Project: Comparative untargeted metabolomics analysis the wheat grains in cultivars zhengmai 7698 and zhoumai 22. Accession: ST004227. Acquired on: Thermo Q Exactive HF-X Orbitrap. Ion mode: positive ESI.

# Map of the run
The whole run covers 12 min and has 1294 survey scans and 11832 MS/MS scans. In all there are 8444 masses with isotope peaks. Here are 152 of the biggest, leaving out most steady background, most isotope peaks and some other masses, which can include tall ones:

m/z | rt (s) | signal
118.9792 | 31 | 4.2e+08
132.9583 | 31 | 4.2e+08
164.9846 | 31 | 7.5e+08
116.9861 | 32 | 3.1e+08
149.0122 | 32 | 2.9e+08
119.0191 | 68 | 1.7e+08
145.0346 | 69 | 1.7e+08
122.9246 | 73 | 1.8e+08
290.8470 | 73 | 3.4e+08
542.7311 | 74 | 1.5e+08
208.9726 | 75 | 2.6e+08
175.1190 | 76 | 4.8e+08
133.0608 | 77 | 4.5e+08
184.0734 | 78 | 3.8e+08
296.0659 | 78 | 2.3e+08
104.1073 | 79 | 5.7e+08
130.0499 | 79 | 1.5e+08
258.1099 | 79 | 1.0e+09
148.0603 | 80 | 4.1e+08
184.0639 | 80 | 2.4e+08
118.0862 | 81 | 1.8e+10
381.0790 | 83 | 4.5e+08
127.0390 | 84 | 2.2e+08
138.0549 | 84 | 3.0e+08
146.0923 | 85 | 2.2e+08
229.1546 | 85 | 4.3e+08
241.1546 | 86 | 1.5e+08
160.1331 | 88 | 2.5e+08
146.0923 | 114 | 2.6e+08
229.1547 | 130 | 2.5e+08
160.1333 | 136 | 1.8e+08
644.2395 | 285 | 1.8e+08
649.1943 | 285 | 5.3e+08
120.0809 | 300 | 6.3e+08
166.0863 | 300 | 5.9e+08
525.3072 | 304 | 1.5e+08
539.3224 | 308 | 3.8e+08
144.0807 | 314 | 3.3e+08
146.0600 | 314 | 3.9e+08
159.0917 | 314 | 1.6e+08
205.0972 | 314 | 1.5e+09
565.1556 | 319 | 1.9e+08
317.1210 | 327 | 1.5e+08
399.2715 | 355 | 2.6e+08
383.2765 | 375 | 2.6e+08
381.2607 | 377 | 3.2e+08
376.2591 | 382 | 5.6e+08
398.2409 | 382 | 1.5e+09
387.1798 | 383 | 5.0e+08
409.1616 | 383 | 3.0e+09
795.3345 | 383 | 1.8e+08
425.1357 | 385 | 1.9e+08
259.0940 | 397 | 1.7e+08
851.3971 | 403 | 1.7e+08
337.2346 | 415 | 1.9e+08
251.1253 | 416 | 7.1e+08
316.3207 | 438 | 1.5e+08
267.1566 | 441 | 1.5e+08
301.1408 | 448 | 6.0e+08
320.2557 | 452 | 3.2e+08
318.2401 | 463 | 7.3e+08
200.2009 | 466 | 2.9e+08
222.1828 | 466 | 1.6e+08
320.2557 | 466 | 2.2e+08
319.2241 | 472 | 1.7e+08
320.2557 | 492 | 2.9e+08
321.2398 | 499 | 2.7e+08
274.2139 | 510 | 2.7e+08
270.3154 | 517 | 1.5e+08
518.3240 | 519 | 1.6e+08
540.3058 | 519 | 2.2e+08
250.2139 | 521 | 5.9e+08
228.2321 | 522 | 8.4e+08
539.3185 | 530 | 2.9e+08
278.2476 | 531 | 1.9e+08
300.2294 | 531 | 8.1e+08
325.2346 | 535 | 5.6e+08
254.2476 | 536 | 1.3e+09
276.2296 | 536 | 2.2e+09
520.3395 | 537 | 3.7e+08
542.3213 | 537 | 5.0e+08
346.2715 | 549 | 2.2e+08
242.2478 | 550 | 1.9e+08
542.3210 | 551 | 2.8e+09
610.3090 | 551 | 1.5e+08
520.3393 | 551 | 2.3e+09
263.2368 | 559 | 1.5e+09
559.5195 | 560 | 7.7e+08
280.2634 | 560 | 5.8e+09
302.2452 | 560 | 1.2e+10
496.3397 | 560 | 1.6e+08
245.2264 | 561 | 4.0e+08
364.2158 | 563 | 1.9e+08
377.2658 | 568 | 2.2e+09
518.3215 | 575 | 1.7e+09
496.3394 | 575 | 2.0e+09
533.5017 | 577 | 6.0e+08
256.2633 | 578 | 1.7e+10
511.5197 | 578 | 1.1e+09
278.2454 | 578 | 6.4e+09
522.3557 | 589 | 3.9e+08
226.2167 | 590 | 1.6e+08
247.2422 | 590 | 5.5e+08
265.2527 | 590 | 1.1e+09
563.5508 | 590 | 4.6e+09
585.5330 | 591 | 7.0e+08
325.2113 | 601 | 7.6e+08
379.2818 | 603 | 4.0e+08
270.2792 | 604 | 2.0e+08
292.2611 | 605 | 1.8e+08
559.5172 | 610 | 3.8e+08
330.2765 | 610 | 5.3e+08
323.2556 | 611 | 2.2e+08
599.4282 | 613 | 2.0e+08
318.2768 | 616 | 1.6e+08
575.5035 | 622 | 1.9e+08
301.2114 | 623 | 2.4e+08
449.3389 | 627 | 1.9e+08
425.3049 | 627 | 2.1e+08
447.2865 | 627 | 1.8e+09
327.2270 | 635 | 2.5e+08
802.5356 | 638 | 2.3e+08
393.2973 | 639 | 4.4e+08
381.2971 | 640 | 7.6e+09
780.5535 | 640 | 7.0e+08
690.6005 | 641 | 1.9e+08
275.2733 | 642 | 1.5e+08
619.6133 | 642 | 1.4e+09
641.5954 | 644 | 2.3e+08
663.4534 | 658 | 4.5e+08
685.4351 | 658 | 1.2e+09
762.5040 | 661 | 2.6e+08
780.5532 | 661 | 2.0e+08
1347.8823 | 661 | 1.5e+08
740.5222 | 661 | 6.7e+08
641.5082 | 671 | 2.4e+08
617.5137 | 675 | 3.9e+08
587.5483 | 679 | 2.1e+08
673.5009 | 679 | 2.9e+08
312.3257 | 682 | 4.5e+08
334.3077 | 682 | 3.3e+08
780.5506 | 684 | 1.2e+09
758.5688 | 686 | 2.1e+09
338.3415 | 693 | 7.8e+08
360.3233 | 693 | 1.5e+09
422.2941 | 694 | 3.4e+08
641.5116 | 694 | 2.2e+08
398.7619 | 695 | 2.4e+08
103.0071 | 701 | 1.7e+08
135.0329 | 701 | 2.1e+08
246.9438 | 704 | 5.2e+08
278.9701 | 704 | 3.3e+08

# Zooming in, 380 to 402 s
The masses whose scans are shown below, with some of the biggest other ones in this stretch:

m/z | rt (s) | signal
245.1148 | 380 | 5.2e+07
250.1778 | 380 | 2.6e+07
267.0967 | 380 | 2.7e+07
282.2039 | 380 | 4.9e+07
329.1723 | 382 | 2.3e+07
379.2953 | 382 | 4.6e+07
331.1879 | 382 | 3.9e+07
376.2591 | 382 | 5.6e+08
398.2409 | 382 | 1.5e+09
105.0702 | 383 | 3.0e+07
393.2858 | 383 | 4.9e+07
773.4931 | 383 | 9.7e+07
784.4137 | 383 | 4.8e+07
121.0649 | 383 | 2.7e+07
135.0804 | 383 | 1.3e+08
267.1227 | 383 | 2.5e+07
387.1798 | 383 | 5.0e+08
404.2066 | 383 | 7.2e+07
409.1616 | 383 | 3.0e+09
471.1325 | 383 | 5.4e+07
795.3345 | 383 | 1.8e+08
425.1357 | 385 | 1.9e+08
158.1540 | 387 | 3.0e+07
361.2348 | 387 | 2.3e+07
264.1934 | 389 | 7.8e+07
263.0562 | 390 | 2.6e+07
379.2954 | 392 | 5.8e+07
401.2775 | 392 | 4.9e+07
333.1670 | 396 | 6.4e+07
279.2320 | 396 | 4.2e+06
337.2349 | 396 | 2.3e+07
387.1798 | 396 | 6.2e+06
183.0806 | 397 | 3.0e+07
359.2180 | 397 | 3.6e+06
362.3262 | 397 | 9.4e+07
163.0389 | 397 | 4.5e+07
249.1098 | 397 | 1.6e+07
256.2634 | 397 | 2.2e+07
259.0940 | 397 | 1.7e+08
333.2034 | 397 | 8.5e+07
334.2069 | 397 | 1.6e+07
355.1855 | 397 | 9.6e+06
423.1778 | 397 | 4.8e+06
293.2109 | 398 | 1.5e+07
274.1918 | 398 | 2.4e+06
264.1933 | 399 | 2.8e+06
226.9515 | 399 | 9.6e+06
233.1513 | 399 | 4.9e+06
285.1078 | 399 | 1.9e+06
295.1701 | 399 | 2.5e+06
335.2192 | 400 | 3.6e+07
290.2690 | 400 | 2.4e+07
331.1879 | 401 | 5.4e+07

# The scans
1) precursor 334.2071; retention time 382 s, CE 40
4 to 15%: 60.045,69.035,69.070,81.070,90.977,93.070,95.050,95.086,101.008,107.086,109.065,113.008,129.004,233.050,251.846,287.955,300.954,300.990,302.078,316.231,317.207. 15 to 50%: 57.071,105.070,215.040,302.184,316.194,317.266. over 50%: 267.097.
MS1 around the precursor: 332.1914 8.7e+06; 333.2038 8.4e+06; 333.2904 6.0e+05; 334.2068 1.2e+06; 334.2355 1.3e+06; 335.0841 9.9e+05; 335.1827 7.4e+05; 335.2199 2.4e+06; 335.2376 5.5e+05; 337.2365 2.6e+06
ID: By mass alone: 107.086 C8H11+, 105.070 C8H9+, 95.086 C7H11+, 95.050 C6H7O+, 93.070 C7H9+, 81.070 C6H9+, 69.070 C5H9+, 60.045 C2H6NO+, 57.071 C4H9+. The spectrum may be mixed.

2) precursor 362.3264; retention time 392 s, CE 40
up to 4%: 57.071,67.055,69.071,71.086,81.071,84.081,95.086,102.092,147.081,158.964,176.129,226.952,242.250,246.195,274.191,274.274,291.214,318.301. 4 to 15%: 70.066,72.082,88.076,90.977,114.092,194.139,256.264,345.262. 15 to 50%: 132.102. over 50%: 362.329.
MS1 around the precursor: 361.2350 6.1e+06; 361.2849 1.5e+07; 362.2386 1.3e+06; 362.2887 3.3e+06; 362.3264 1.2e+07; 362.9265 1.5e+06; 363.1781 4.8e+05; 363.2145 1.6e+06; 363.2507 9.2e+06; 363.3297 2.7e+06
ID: Likely formula C20H44NO4 ([M]+, ion C20H44NO4+).
Structure candidates for C20H44NO4 [M]+, most likely first: 0.19 CCCCCCCCCCCC[N+](CCO)(CCO)CCOCCO (in silico) | 0.81 not listed
Peak formulas, by exact mass: 362.329 = C20H44NO4+ precursor | 318.301 = C18H40NO3+ loss of C2H4O | 274.274 = C16H36NO2+ loss of C4H8O2 | 256.264 = C16H34NO+ | 194.139 = C8H20NO4+ | 176.129 = C8H18NO3+ | 132.102 = C6H14NO2+ | 114.092 = C6H12NO+ | 102.092 = C5H12NO+ | 95.086 = C7H11+ | 88.076 = C4H10NO+ | 84.081 = C5H10N+ | 81.071 = C6H9+ | 72.082 = C4H10N+ | 71.086 = C5H11+ | 70.066 = C4H8N+ | 69.071 = C5H9+ | 67.055 = C5H7+ | 57.071 = C4H9+

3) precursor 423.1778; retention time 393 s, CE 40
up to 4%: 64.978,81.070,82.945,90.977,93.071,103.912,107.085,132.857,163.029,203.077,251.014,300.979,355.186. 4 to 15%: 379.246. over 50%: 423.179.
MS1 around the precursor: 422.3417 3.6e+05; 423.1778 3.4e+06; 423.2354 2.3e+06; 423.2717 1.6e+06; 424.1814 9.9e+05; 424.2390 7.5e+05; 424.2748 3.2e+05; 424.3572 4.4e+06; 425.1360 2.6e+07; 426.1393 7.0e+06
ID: By mass alone: 107.085 C8H11+, 93.071 C7H9+, 81.070 C6H9+. The spectrum may be mixed.

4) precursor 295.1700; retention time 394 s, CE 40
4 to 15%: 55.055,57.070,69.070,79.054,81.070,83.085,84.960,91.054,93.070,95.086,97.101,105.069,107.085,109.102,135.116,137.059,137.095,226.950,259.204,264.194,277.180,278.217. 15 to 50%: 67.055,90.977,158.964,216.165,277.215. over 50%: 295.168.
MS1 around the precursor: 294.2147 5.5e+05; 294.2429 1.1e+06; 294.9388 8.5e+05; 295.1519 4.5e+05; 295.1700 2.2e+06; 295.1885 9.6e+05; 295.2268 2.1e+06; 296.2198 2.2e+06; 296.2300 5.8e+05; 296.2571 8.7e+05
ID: By mass alone: 109.102 C8H13+, 105.069 C8H9+, 97.101 C7H13+, 95.086 C7H11+, 93.070 C7H9+, 91.054 C7H7+, 83.085 C6H11+, 81.070 C6H9+, 79.054 C6H7+, 69.070 C5H9+, 67.055 C5H7+, 57.070 C4H9+, 55.055 C4H7+. The spectrum may be mixed.

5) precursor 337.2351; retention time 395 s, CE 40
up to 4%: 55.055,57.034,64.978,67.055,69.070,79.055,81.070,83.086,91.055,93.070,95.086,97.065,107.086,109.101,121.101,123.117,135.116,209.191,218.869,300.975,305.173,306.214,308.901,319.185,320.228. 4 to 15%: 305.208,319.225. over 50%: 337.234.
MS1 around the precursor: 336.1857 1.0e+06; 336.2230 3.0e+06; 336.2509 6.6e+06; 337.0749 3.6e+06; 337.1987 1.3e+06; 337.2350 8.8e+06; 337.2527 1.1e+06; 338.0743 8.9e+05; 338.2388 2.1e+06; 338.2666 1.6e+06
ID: Precursor loses H2O to 319.225. By mass alone: 123.117 C9H15+, 121.101 C9H13+, 109.101 C8H13+, 107.086 C8H11+, 95.086 C7H11+, 93.070 C7H9+, 83.086 C6H11+, 81.070 C6H9+, 69.070 C5H9+, 67.055 C5H7+, 55.055 C4H7+.

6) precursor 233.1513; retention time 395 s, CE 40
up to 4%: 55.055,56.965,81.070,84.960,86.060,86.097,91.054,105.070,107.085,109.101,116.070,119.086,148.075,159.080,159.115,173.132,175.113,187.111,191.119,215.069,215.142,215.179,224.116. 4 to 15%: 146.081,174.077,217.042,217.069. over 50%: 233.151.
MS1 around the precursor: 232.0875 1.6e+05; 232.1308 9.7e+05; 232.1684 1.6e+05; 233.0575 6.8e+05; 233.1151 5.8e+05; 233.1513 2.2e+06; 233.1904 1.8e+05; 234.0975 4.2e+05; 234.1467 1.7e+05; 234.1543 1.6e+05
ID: Precursor loses H2O to 215.142. By mass alone: 174.077 C7H12NO4+, 109.101 C8H13+, 107.085 C8H11+, 86.097 C5H12N+, 86.060 C4H8NO+, 81.070 C6H9+, 55.055 C4H7+.

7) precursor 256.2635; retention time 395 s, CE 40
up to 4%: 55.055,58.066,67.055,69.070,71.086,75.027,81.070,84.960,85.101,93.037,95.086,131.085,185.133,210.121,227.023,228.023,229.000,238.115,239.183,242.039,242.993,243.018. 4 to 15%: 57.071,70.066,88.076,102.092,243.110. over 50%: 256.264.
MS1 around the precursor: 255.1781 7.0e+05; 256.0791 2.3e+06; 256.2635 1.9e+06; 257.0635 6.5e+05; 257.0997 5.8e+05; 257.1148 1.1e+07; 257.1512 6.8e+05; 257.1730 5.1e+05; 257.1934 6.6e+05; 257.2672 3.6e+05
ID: Composition C16H34NO+; not identified further. This scan alone may not settle the call. The spectrum may be mixed.
Structure candidates, most likely first: 0.20 Lauryldiethanolamine, CCCCCCCCCCCCN(CCO)CCO as [M+H-H2O]+ | 0.09 4-Dodecylmorpholine, CCCCCCCCCCCCN1CCOCC1 as [M+H]+ | 0.71 not listed
Peak formulas, by exact mass: 256.264 = C16H34NO+ precursor | 102.092 = C5H12NO+ | 95.086 = C7H11+ | 88.076 = C4H10NO+ | 85.101 = C6H13+ | 81.070 = C6H9+ | 71.086 = C5H11+ | 70.066 = C4H8N+ | 69.070 = C5H9+ | 67.055 = C5H7+ | 58.066 = C3H8N+ | 57.071 = C4H9+ | 55.055 = C4H7+

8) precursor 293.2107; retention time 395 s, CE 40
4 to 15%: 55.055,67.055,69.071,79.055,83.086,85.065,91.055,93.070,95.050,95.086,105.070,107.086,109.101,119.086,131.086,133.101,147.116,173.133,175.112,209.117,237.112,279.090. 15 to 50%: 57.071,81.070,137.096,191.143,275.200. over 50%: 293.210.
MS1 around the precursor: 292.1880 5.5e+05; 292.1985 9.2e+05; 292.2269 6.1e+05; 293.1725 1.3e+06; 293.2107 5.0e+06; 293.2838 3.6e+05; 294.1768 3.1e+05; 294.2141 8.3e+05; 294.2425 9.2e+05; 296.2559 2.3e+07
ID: Precursor loses H2O to 275.200. By mass alone: 173.133 C13H17+, 133.101 C10H13+, 131.086 C10H11+, 119.086 C9H11+, 109.101 C8H13+, 107.086 C8H11+, 105.070 C8H9+, 95.086 C7H11+, 95.050 C6H7O+, 93.070 C7H9+, 91.055 C7H7+, 85.065 C5H9O+, 83.086 C6H11+, 81.070 C6H9+, 79.055 C6H7+, 69.071 C5H9+, 67.055 C5H7+, 57.071 C4H9+, 55.055 C4H7+.

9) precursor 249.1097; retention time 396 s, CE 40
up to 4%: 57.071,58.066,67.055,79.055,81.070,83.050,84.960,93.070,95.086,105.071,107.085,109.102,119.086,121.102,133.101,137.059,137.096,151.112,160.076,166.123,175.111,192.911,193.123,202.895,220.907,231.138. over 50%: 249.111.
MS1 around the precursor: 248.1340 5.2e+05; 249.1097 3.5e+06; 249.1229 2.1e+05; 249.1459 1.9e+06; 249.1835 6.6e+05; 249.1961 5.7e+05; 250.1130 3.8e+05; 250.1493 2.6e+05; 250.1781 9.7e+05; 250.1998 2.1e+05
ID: Best ion formula, uncertain: C12H18NaO4+. The spectrum may be mixed.
Peak formulas, by exact mass: 249.111 = C12H18NaO4+ precursor | 151.112 = C10H15O+ loss of C2H3NaO3 | 137.096 = C9H13O+ | 137.059 = C8H9O2+ | 133.101 = C10H13+ | 121.102 = C9H13+ | 119.086 = C9H11+ | 109.102 = C8H13+ | 107.085 = C8H11+ | 105.071 = C8H9+ | 95.086 = C7H11+ | 93.070 = C7H9+ | 83.050 = C5H7O+ | 81.070 = C6H9+ | 79.055 = C6H7+ | 67.055 = C5H7+ | 57.071 = C4H9+

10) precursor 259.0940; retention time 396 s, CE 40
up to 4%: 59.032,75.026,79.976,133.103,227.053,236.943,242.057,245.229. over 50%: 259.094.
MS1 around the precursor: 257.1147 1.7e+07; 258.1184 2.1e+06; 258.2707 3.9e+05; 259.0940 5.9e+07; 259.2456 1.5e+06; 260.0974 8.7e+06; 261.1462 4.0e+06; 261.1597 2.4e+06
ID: Composition C13H16NaO4+; not identified further. Another ion of the same compound would help confirm this.

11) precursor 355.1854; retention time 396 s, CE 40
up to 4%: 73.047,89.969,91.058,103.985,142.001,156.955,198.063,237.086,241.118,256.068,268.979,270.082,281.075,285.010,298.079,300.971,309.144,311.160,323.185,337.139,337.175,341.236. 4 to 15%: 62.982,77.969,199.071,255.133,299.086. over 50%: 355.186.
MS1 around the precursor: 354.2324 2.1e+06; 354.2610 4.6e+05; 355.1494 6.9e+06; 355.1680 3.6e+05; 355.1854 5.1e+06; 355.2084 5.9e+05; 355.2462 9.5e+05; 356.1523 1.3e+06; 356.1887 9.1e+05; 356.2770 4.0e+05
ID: Likely calcium adduct ion: CaC17H33NO2S+. This scan alone may not settle the call. The spectrum may be mixed.

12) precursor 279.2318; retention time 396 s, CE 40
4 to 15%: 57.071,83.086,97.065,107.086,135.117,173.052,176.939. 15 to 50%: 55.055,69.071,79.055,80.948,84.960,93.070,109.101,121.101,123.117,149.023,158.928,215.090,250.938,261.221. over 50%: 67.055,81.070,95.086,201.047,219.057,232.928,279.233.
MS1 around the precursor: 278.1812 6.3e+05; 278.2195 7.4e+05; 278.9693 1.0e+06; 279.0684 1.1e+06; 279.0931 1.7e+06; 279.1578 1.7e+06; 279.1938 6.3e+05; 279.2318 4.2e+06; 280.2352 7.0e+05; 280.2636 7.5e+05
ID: Composition C18H31O2+; not identified further. The spectrum may be mixed.

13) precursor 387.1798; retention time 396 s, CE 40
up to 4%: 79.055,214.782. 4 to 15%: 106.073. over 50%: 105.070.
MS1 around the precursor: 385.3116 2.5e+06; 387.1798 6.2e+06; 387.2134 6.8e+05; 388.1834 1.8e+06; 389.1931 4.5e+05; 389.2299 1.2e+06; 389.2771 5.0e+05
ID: [M+H]+ of C22H26O6; best candidate, uncertain: Cc1ccc(C2OC3COC(c4ccc(C)cc4)OC3C(C(O)CO)O2)cc1.
Structure candidates for C22H26O6 [M+H]+, most likely first: 0.59 Cc1ccc(C2OC3COC(c4ccc(C)cc4)OC3C(C(O)CO)O2)cc1 | 0.41 not listed
Peak formulas, by exact mass: 105.070 = C8H9+

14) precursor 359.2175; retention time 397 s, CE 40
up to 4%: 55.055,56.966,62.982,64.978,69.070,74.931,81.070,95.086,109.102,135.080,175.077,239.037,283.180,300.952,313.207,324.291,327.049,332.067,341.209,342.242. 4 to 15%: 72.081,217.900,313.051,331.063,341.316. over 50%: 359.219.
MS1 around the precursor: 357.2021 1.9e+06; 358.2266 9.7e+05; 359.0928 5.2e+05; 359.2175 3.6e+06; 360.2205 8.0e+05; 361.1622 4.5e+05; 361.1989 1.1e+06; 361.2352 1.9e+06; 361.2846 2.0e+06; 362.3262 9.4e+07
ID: Best ion formula, uncertain: C20H32NaO4+. This scan alone may not settle the call.

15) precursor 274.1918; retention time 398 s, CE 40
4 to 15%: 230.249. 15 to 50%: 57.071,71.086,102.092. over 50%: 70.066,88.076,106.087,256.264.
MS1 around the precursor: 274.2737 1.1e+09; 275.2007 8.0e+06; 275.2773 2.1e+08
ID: By mass alone: 102.092 C5H12NO+, 88.076 C4H10NO+, 71.086 C5H11+, 70.066 C4H8N+, 57.071 C4H9+. The spectrum may be mixed.

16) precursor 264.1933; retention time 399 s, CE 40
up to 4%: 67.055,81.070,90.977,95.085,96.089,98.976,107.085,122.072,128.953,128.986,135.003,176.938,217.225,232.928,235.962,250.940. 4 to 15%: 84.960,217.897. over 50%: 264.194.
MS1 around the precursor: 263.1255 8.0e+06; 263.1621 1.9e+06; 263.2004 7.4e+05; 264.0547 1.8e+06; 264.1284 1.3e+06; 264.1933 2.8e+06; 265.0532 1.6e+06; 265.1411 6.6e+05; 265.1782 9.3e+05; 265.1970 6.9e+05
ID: Composition C14H27NNaO2+; not identified further. Another ion of the same compound would help confirm this. The spectrum may be mixed.

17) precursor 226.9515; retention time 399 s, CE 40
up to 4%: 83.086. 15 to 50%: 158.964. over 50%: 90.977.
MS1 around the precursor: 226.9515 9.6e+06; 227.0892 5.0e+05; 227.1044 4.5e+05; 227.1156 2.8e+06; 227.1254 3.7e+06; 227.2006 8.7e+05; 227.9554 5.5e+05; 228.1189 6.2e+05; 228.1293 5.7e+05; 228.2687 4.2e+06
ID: Likely salt cluster ion.

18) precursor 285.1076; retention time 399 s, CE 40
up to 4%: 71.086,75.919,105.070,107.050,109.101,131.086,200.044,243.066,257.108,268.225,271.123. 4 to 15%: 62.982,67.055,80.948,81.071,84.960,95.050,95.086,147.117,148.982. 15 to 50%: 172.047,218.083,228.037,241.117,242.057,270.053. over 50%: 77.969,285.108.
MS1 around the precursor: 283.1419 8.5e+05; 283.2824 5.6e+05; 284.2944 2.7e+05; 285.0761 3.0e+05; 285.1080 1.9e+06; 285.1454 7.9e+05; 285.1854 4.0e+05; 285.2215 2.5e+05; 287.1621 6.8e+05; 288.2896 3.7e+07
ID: Best ion formula, uncertain: C12H17N2O6+. This spectrum alone may not be enough to confirm it.

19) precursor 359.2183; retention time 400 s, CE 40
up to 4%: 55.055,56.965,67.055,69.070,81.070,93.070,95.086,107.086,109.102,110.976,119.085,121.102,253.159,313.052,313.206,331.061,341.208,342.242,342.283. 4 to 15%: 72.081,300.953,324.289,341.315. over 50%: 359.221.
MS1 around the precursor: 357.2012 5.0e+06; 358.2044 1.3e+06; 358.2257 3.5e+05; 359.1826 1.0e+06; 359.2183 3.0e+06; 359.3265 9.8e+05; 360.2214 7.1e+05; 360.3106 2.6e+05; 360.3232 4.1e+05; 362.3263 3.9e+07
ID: Best ion formula, uncertain: C20H32NaO4+. This scan alone may not settle the call.

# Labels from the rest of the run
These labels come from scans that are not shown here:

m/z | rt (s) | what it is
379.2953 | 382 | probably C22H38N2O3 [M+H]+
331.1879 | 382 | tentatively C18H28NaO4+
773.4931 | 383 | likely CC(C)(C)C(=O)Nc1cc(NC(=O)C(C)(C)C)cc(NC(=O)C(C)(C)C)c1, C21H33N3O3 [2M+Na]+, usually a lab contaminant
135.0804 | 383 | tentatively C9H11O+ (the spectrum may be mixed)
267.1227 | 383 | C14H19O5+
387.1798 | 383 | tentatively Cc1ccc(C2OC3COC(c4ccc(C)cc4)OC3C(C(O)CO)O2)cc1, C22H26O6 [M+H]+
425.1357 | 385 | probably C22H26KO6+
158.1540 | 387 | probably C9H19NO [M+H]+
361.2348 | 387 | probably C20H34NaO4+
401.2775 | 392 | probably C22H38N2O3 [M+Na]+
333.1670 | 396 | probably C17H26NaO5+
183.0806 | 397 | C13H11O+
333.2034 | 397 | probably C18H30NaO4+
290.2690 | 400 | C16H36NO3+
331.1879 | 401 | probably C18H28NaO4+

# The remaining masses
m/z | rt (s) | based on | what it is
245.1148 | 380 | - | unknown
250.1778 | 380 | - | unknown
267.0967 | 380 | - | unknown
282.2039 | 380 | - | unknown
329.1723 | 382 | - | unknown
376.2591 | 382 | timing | probably [M+H]+ of the molecule that gives 773.4931 (C21H33N3O3), usually a lab contaminant
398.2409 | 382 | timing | probably [M+Na]+ of the molecule that gives 773.4931 (C21H33N3O3), usually a lab contaminant
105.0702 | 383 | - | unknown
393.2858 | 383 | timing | probably [M+NH4]+ of the molecule that gives 773.4931 (C21H33N3O3), usually a lab contaminant
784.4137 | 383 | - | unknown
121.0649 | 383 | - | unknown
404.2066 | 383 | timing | probably [M+NH4]+ of the molecule that gives 387.1798 (C22H26O6)
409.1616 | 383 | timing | probably [M+Na]+ of the molecule that gives 387.1798 (C22H26O6)
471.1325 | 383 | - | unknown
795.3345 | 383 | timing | probably [2M+Na]+ of the molecule that gives 387.1798 (C22H26O6)
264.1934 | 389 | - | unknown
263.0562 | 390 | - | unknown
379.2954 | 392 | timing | probably [M+H]+ of the molecule that gives 401.2775 (C22H38N2O3)
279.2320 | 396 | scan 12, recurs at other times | probably C18H31O2+ (the spectrum may be mixed) (perhaps background, or a peak's tail)
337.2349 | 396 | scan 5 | unknown
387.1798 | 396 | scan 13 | tentatively Cc1ccc(C2OC3COC(c4ccc(C)cc4)OC3C(C(O)CO)O2)cc1, C22H26O6 [M+H]+
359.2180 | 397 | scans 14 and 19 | tentatively C20H32NaO4+
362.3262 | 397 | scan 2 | probably C20H44NO4 [M]+
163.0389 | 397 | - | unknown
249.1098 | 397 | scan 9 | tentatively C12H18NaO4+ (the spectrum may be mixed)
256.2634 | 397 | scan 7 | probably C16H34NO+ (the spectrum may be mixed)
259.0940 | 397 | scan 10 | probably C13H16NaO4+
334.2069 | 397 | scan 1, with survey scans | probably an isotope peak of 333.2034
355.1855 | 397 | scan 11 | probably a calcium adduct ion
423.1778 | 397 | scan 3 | unknown
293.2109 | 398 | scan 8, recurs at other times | unknown (perhaps background, or a peak's tail)
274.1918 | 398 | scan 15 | unknown
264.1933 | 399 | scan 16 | probably C14H27NNaO2+ (the spectrum may be mixed)
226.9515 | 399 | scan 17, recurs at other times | probably a salt cluster ion (perhaps background, or a peak's tail)
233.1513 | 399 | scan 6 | unknown
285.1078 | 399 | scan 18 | tentatively C12H17N2O6+
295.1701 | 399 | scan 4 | unknown
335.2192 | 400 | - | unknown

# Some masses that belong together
- At 383 s, 4 masses probably come from one molecule, likely CC(C)(C)C(=O)Nc1cc(NC(=O)C(C)(C)C)cc(NC(=O)C(C)(C)C)c1 (C21H33N3O3), usually a lab contaminant: 773.4931 [2M+Na]+, 376.2591 [M+H]+, 398.2409 [M+Na]+ and 393.2858 [M+NH4]+.
- At 383 s, 4 masses probably come from one molecule, tentatively Cc1ccc(C2OC3COC(c4ccc(C)cc4)OC3C(C(O)CO)O2)cc1 (C22H26O6): 387.1798 [M+H]+, 409.1616 [M+Na]+, 404.2066 [M+NH4]+ and 795.3345 [2M+Na]+.
- At 392 s, 2 masses probably come from one molecule, C22H38N2O3: 401.2775 [M+Na]+ and 379.2954 [M+H]+.